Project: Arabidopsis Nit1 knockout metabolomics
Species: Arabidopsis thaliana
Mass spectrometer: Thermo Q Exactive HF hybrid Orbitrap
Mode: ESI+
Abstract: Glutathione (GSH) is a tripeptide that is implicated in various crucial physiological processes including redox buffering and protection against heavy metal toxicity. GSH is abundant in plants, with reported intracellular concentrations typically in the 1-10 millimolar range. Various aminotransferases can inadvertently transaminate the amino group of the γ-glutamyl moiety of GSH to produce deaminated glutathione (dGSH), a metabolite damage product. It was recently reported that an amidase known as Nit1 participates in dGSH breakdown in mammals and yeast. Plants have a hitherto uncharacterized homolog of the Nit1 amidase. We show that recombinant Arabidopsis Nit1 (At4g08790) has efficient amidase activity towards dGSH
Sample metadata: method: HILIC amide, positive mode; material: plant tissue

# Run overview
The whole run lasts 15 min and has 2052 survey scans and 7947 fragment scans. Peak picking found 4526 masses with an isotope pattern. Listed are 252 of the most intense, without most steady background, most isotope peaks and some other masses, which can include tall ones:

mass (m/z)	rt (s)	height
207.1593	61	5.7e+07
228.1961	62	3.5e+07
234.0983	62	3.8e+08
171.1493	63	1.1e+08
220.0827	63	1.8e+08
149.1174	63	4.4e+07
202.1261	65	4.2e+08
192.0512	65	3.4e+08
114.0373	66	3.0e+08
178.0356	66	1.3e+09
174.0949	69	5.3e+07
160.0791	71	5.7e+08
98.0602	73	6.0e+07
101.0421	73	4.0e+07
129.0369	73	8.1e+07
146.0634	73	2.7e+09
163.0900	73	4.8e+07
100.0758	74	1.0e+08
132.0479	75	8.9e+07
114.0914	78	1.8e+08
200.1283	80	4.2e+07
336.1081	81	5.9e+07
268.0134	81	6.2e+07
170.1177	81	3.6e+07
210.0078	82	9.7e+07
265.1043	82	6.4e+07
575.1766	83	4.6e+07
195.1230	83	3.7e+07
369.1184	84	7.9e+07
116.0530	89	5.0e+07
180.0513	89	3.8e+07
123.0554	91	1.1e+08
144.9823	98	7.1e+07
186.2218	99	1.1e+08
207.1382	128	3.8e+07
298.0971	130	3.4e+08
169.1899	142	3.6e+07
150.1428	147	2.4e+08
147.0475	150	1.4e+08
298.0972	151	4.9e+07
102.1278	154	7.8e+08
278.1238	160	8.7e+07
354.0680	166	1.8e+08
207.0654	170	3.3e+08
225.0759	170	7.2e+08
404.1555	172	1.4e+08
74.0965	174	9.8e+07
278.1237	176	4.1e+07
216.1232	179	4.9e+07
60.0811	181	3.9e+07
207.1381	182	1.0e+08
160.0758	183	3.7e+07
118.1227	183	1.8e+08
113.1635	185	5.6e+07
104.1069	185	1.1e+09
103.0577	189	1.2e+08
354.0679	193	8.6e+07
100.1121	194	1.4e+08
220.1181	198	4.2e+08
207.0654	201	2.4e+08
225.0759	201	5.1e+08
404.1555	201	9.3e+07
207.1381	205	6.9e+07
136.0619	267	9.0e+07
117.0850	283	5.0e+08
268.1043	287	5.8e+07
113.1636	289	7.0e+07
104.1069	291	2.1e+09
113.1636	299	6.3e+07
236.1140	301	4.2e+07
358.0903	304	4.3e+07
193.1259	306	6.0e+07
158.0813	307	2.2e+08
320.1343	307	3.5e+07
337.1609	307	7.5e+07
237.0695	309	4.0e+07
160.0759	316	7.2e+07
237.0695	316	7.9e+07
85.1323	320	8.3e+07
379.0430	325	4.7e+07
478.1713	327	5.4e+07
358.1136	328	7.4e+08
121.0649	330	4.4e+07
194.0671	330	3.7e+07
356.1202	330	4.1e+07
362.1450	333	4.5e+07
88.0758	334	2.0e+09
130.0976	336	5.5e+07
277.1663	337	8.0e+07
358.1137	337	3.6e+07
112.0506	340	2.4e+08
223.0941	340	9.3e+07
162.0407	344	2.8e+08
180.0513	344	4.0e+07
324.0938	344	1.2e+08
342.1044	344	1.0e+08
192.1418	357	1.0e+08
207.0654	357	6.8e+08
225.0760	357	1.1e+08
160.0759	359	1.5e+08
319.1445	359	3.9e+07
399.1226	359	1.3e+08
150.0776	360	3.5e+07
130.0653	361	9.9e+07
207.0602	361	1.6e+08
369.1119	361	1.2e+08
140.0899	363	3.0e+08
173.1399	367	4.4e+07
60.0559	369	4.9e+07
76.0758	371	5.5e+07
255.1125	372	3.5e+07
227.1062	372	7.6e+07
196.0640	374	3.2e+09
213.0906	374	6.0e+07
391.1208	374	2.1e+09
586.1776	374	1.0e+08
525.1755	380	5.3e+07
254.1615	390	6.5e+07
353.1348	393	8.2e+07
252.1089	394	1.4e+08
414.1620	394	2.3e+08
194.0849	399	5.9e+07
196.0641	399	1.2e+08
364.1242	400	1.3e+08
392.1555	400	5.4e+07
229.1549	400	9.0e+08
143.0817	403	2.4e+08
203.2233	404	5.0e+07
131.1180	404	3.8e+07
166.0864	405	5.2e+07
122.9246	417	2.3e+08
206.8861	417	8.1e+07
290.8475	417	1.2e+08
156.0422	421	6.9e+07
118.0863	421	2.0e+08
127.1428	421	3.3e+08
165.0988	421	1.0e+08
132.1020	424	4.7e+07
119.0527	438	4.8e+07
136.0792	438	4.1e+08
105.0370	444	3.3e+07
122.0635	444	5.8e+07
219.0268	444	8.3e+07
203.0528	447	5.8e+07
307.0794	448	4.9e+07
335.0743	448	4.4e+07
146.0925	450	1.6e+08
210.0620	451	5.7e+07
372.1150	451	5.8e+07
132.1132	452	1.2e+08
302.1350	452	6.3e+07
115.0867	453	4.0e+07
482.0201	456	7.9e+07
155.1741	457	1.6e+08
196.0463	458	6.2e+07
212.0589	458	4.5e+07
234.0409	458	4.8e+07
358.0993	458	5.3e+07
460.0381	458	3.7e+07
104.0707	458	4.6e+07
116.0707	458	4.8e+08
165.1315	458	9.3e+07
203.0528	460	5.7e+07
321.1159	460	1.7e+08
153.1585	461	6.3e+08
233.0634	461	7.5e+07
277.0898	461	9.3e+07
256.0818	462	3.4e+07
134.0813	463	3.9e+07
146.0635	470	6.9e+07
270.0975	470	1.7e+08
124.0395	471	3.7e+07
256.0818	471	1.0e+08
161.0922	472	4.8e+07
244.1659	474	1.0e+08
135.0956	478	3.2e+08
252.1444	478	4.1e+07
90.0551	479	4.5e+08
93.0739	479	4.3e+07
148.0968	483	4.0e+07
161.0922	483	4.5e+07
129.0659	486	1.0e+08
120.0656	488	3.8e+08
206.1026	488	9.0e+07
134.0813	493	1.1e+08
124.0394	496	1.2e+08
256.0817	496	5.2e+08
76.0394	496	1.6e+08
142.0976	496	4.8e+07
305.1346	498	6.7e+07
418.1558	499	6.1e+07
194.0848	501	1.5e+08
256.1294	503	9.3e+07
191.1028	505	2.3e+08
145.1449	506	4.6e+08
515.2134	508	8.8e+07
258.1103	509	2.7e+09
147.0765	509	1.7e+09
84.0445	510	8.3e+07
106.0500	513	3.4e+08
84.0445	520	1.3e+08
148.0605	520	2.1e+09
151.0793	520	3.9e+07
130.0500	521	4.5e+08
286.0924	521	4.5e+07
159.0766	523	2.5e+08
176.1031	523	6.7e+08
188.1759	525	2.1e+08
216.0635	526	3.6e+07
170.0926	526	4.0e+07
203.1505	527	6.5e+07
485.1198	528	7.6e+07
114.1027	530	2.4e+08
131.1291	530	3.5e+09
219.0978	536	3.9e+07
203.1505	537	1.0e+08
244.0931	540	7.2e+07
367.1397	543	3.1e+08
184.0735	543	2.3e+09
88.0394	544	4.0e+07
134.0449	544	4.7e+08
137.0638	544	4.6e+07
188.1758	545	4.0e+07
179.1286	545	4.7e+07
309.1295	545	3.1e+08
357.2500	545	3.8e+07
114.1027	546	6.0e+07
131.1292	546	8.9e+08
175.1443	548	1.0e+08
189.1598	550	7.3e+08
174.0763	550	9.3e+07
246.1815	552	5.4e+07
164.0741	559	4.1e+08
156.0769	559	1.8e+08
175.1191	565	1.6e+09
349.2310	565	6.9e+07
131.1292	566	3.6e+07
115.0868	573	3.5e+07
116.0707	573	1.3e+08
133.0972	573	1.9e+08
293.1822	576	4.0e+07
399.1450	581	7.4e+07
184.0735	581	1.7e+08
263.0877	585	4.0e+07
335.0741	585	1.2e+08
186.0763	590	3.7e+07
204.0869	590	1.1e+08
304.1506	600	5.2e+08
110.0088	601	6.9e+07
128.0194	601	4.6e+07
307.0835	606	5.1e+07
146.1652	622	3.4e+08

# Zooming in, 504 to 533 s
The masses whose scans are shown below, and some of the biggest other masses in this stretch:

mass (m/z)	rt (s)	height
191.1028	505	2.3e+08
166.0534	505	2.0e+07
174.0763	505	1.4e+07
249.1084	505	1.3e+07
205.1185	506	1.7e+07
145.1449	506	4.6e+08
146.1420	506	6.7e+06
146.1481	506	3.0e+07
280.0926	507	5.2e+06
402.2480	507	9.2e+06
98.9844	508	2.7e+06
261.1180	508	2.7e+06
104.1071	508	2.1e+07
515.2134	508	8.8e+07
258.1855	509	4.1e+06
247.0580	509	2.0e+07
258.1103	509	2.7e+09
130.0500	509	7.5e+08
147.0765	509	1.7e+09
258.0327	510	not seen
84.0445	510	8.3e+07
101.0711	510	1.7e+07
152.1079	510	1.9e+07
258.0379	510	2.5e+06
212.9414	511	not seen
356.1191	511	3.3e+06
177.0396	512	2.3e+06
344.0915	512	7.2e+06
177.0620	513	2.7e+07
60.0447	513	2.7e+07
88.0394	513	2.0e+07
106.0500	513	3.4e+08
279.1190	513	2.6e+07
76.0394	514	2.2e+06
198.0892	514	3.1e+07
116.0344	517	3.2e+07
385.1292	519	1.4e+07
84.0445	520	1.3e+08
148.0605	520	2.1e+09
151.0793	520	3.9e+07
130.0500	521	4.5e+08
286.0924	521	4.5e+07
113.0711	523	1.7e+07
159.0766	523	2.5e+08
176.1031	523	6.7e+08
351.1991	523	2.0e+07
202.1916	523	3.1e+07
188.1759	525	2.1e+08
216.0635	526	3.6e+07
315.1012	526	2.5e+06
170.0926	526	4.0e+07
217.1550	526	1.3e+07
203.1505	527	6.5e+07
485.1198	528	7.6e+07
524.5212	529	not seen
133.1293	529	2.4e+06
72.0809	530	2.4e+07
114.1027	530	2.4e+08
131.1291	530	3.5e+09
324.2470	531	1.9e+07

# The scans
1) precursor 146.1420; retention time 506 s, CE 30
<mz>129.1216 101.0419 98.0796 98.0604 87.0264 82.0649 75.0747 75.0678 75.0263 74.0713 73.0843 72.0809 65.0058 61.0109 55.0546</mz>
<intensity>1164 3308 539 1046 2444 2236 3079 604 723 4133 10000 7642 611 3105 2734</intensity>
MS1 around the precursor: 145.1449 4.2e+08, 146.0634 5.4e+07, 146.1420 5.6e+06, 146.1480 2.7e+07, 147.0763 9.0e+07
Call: Low-mass fragments fit 74.0713 C2H8N3+, 72.0809 C4H10N+. No confident formula. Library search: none. The spectrum may be mixed.

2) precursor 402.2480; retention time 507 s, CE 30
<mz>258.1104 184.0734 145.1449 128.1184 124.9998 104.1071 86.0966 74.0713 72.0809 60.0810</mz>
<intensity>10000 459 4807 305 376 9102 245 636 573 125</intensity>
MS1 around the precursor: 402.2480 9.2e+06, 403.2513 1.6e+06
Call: Low-mass fragments fit 145.1449 C6H17N4+, 104.1071 C5H14NO+, 74.0713 C2H8N3+, 72.0809 C4H10N+. Possible markers: 104.1071 (choline). Candidate ion formulas, none certain: C19H33N5NaO3+ 0.15. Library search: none.

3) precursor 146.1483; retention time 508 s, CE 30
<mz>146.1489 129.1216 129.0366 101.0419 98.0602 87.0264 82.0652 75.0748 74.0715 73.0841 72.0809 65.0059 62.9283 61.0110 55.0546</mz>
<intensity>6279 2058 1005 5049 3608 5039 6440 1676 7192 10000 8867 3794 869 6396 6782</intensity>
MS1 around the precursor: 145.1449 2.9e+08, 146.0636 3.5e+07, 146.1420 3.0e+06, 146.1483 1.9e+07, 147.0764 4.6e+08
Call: Ion formula C6H17N4+; adduct and structure open. The selected precursor is its M+1 isotope peak. The spectrum may be mixed.

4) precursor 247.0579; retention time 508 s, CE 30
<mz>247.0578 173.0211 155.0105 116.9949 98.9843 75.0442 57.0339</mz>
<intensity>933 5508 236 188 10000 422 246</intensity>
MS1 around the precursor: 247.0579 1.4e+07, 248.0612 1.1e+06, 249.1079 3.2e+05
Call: Likely glycero-3-phospho-(1'-glycerol), O=P(O)(OCC(O)CO)OCC(O)CO (C6H15O8P, [M+H]+). (p = 0.72).
Possible structures for C6H15O8P [M+H]+ (probability):
glycero-3-phospho-(1'-glycerol), O=P(O)(OCC(O)CO)OCC(O)CO (0.72)
O=P(O)(OCC(O)CO)OC(CO)CO (0.04)
something else (0.24)
Peaks:
m/z 247.0578 precursor
m/z 173.0211 C3H10O6P+ (C3H6O2 lost)
m/z 98.9843 H4O4P+ (C6H12O4 lost)
m/z 75.0442 C3H7O2+ (C3H9O6P lost)

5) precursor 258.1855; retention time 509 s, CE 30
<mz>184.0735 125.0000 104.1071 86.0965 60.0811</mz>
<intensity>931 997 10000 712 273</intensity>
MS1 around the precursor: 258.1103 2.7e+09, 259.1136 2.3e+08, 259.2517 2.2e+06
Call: Candidate ion formulas, none certain: C17H24NO+ 0.87. If C17H24NO+: assigned product ions: 104.1071 C5H14NO+, 86.0965 C5H12N+. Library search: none. The spectrum may be mixed.

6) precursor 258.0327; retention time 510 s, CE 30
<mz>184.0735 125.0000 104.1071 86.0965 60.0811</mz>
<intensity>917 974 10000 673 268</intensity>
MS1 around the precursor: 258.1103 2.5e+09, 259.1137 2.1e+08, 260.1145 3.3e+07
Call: No confident formula. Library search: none.

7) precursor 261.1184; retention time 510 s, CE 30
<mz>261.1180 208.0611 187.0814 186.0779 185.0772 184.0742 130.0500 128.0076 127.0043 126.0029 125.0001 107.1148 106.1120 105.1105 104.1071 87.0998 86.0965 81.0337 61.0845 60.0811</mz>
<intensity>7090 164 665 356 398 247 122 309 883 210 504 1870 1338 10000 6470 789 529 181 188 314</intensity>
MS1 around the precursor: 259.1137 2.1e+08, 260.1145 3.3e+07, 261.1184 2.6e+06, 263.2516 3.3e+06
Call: Low-mass fragments fit 104.1071 C5H14NO+. Possible markers: 104.1071 (choline). No confident formula. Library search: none.

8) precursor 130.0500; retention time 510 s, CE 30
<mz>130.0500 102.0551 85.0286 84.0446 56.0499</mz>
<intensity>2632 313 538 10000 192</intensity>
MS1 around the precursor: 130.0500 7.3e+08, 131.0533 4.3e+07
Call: Ion formula C5H8NO3+; adduct and structure open. (p = 1.00).
Peaks:
m/z 130.0500 precursor
m/z 85.0286 C4H5O2+ (CH3NO lost)
m/z 84.0446 C4H6NO+ (CH2O2 lost)

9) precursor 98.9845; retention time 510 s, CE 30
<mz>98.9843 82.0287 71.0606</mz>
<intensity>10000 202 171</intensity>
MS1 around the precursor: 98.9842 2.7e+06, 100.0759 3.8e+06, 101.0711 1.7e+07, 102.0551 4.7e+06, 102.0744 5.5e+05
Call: Comes out with scan 4, whose fragments include this mass, so it may be a piece broken off in the ion source. Going by this scan only: Ion formula H4O4P+; adduct and structure open. May be an in-source fragment.

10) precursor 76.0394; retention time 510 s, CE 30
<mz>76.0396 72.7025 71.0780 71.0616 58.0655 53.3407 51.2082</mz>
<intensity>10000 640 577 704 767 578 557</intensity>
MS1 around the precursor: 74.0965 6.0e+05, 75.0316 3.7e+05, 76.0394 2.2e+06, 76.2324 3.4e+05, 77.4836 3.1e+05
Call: Tentative composition C2H6NO2+.

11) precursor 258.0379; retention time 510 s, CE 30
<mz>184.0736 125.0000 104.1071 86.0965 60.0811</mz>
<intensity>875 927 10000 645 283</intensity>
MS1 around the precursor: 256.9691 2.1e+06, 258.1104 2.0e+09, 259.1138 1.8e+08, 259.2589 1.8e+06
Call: Tentative composition C8H13KNO6+. Another ion of the same compound would help confirm this. Much of the strong signal is not assigned to this ion. The spectrum may be mixed.

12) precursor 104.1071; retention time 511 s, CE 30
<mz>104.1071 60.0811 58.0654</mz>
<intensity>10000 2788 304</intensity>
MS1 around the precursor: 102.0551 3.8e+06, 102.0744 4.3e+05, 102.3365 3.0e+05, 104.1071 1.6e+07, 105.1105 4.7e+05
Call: Ion formula C5H14NO+; adduct and structure open. (p = 1.00). Likely class: Organonitrogen compounds. May be an in-source fragment.
Peaks:
m/z 104.1071 precursor
m/z 60.0811 C3H10N+ (C2H4O lost)
m/z 58.0654 C3H8N+ (C2H6O lost)

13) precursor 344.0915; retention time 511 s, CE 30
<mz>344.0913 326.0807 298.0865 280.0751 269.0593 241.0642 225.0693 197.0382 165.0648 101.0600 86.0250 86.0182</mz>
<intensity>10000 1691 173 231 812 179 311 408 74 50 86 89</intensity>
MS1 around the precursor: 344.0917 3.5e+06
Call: Tentative composition C13H18N3O6S+. A better scan would help confirm this. (p = 0.71).
Peaks:
m/z 344.0913 precursor
m/z 326.0807 C13H16N3O5S+ (H2O lost)
m/z 298.0865 C12H16N3O4S+ (CH2O2 lost)
m/z 280.0751 C12H14N3O3S+ (CH2O2 + H2O lost)
m/z 269.0593 C11H13N2O4S+ (C2H5NO2 lost)
m/z 241.0642 C10H13N2O3S+ (C3H5NO3 lost)
m/z 225.0693 C10H13N2O2S+ (C3H5NO4 lost)
m/z 197.0382 C8H9N2O2S+ (C5H9NO4 lost)

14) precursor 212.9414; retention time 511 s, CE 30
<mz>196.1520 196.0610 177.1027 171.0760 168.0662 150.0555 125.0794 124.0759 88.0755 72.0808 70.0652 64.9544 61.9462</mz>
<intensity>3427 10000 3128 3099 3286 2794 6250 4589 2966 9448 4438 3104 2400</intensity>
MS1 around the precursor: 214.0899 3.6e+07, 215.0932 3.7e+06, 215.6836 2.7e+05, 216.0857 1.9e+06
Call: No confident formula. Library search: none.

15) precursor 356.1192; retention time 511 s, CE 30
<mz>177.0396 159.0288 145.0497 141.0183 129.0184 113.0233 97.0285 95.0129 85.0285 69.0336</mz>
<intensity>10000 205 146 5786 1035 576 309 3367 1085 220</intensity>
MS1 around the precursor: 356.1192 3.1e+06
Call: Tentatively ascorbyl glucoside, O=C1OC(C(O)CO)C(O)=C1OC1OC(CO)C(O)C(O)C1O or a related isomer (C12H18O11, [M+NH4]+). (p = 0.68).
Peaks:
m/z 177.0396 C6H9O6+ (C6H13NO5 lost)
m/z 141.0183 C6H5O4+
m/z 129.0184 C5H5O4+
m/z 113.0233 C5H5O3+
m/z 95.0129 C5H3O2+
m/z 85.0285 C4H5O2+

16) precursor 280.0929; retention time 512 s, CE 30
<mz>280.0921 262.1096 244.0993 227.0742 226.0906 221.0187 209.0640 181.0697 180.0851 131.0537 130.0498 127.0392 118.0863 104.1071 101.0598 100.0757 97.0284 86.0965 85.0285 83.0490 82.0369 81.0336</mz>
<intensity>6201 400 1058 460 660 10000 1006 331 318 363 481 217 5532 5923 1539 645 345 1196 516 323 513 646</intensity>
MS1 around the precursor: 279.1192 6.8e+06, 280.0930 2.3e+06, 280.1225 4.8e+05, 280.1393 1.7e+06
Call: Tentatively Glycero-3-phosphocholine, C[N+](C)(C)CCOP(=O)([O-])OCC(O)CO or a related isomer (C8H20NO6P, [M+Na]+). (p = 0.69).
Possible structures for C8H20NO6P [M+Na]+ (probability):
Glycero-3-phosphocholine, C[N+](C)(C)CCOP(=O)([O-])OCC(O)CO (0.25)
beta-glycerylphosphocholine, C[N+](C)(C)CCOP(=O)([O-])OC(CO)CO (0.03)
something else (0.72)
Peaks:
m/z 280.0921 precursor
m/z 221.0187 C5H11NaO6P+ (C3H9N lost)
m/z 130.0498 C5H8NO3+
m/z 118.0863 C5H12NO2+ (C3H8NaO4P lost)
m/z 104.1071 C5H14NO+ (C3H6NaO5P lost)
m/z 101.0598 C5H9O2+
m/z 100.0757 C5H10NO+
m/z 86.0965 C5H12N+ (C3H8NaO6P lost)
m/z 85.0285 C4H5O2+
m/z 81.0336 C5H5O+

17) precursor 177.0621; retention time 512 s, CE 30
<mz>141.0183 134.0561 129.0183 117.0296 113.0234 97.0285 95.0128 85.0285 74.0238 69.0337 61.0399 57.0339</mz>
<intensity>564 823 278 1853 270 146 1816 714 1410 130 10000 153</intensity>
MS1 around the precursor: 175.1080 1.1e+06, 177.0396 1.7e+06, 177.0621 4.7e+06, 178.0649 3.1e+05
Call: Likely Allantoic acid, NC(=O)NC(NC(N)=O)C(=O)O (C4H8N4O4, [M+H]+). (p = 0.88). Likely class: Carboxylic acids and derivatives.
Possible structures for C4H8N4O4 [M+H]+ (probability):
Allantoic acid, NC(=O)NC(NC(N)=O)C(=O)O (0.88)
something else (0.12)
Peaks:
m/z 134.0561 C3H8N3O3+ (HNCO lost)
m/z 117.0296 C3H5N2O3+ (CH4N2O lost)
m/z 74.0238 C2H4NO2+ (C2H5N3O2 lost)

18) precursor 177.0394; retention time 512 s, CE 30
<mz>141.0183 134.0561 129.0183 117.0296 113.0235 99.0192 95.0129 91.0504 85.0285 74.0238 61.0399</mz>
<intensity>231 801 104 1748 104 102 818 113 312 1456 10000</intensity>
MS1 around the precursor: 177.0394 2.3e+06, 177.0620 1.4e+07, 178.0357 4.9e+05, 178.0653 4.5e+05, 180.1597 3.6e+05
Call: Elutes with scan 15, whose fragments include this mass, so it may be a piece broken off in the ion source. Going by this scan only: Tentative composition C6H9O6+. The call may need more than this one scan. Much of the strong signal is not assigned to this ion. The spectrum may be mixed.

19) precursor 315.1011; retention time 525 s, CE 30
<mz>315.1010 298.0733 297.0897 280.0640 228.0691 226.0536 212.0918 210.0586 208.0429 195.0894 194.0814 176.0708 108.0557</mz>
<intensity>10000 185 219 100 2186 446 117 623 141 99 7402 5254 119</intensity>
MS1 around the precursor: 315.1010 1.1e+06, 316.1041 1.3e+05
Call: Likely formula C13H18N2O5S ([M+H]+, ion C13H19N2O5S+). (p = 0.89).
Peaks:
m/z 315.1010 precursor
m/z 228.0691 C10H14NO3S+ (C3H5NO2 lost)
m/z 226.0536 C10H12NO3S+ (C3H7NO2 lost)
m/z 210.0586 C10H12NO2S+ (C3H7NO3 lost)
m/z 194.0814 C10H12NO3+ (C3H7NO2S lost)
m/z 176.0708 C10H10NO2+ (C3H9NO3S lost)

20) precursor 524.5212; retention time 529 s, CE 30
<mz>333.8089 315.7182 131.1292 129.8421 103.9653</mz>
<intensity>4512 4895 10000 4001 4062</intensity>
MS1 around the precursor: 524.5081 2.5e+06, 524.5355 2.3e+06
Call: Likely inorganic or metal-containing ion. (p = 0.65)

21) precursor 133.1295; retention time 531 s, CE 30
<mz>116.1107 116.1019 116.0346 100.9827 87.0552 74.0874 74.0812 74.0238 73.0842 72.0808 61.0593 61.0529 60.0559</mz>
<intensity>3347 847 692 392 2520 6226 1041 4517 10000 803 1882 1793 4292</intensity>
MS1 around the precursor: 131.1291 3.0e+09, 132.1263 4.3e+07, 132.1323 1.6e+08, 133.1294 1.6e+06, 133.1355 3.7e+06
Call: No confident formula. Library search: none. The spectrum may be mixed.

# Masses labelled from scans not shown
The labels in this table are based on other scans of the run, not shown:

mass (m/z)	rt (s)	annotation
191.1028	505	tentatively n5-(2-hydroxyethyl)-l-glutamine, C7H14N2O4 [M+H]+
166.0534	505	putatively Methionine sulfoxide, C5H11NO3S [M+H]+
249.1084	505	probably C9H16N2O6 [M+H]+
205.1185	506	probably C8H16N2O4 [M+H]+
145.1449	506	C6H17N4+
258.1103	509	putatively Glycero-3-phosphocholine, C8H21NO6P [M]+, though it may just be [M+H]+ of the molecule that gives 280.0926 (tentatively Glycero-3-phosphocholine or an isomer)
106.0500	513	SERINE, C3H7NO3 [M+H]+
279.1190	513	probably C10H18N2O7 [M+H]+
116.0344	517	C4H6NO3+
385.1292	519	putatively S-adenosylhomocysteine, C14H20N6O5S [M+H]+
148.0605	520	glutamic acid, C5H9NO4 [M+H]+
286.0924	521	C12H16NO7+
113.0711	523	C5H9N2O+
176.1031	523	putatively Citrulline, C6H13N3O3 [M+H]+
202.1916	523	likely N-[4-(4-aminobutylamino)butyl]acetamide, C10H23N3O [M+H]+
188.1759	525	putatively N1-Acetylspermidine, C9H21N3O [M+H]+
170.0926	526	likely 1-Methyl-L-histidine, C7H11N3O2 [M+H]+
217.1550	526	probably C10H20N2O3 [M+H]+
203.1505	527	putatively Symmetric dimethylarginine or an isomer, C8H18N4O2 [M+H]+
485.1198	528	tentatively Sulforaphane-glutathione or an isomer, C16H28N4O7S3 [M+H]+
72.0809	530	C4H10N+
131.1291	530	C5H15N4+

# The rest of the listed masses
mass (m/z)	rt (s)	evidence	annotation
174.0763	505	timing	probably [M+H-NH3]+ of the molecule that gives 191.1028 (tentatively n5-(2-hydroxyethyl)-l-glutamine)
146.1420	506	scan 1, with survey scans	probably an isotope peak of 145.1449
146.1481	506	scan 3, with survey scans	probably an isotope peak of 145.1449
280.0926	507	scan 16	tentatively Glycero-3-phosphocholine or an isomer, C8H20NO6P [M+Na]+
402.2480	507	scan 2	not assigned
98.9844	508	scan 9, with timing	H4O4P+, probably an in-source fragment of the molecule that gives 247.0580 (likely glycero-3-phospho-(1'-glycerol))
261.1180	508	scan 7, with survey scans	probably an isotope peak of 258.1103
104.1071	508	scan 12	C5H14NO+
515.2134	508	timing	probably [2M+H]+ of the molecule that gives 280.0926 (tentatively Glycero-3-phosphocholine or an isomer)
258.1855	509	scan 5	not assigned
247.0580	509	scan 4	likely glycero-3-phospho-(1'-glycerol), C6H15O8P [M+H]+
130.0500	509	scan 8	C5H8NO3+
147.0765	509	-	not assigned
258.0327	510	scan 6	not assigned
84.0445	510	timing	probably an in-source fragment of the molecule that gives 130.0500 (C5H8NO3+)
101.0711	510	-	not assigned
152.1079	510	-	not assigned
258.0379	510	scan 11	tentatively C8H13KNO6+ (the spectrum may be mixed)
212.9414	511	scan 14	not assigned
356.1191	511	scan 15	tentatively ascorbyl glucoside or an isomer, C12H18O11 [M+NH4]+
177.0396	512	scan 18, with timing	C6H9O6+, probably an in-source fragment of the molecule that gives 356.1191 (tentatively ascorbyl glucoside or an isomer)
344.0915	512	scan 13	tentatively C13H18N3O6S+
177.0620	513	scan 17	likely Allantoic acid, C4H8N4O4 [M+H]+
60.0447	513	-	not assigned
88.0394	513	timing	probably [M+H-H2O]+ of the molecule that gives 106.0500 (SERINE)
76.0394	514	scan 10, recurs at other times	tentatively C2H6NO2+ (perhaps background, or a peak's tail)
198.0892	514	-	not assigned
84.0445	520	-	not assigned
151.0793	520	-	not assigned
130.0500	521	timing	probably [M+H-H2O]+ of the molecule that gives 148.0605 (glutamic acid)
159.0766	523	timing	probably [M+H-NH3]+ of the molecule that gives 176.1031 (putatively Citrulline)
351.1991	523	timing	probably [2M+H]+ of the molecule that gives 176.1031 (putatively Citrulline)
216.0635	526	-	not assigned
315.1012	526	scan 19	probably C13H18N2O5S [M+H]+
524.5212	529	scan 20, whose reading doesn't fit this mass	not assigned
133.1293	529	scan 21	not assigned
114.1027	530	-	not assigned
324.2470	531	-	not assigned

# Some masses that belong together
- At 505 s, 2 masses probably come from one molecule, tentatively n5-(2-hydroxyethyl)-l-glutamine (C7H14N2O4): 191.1028 [M+H]+ and 174.0763 [M+H-NH3]+.
- At 507 s, 2 masses probably come from one molecule, tentatively Glycero-3-phosphocholine or an isomer (C8H20NO6P): 280.0926 [M+Na]+ and 515.2134 [2M+H]+.
- At 509 s, 2 masses probably come from one molecule, likely glycero-3-phospho-(1'-glycerol) (C6H15O8P): 247.0580 [M+H]+ and 98.9844 fragment.
- At 511 s, 2 masses probably come from one molecule, tentatively ascorbyl glucoside or an isomer (C12H18O11): 356.1191 [M+NH4]+ and 177.0396 fragment.
- At 513 s, 2 masses probably come from one molecule, SERINE (C3H7NO3): 106.0500 [M+H]+ and 88.0394 [M+H-H2O]+.
- At 520 s, 2 masses probably come from one molecule, glutamic acid (C5H9NO4): 148.0605 [M+H]+ and 130.0500 [M+H-H2O]+.
- At 523 s, 3 masses probably come from one molecule, putatively Citrulline (C6H13N3O3): 176.1031 [M+H]+, 351.1991 [2M+H]+ and 159.0766 [M+H-NH3]+.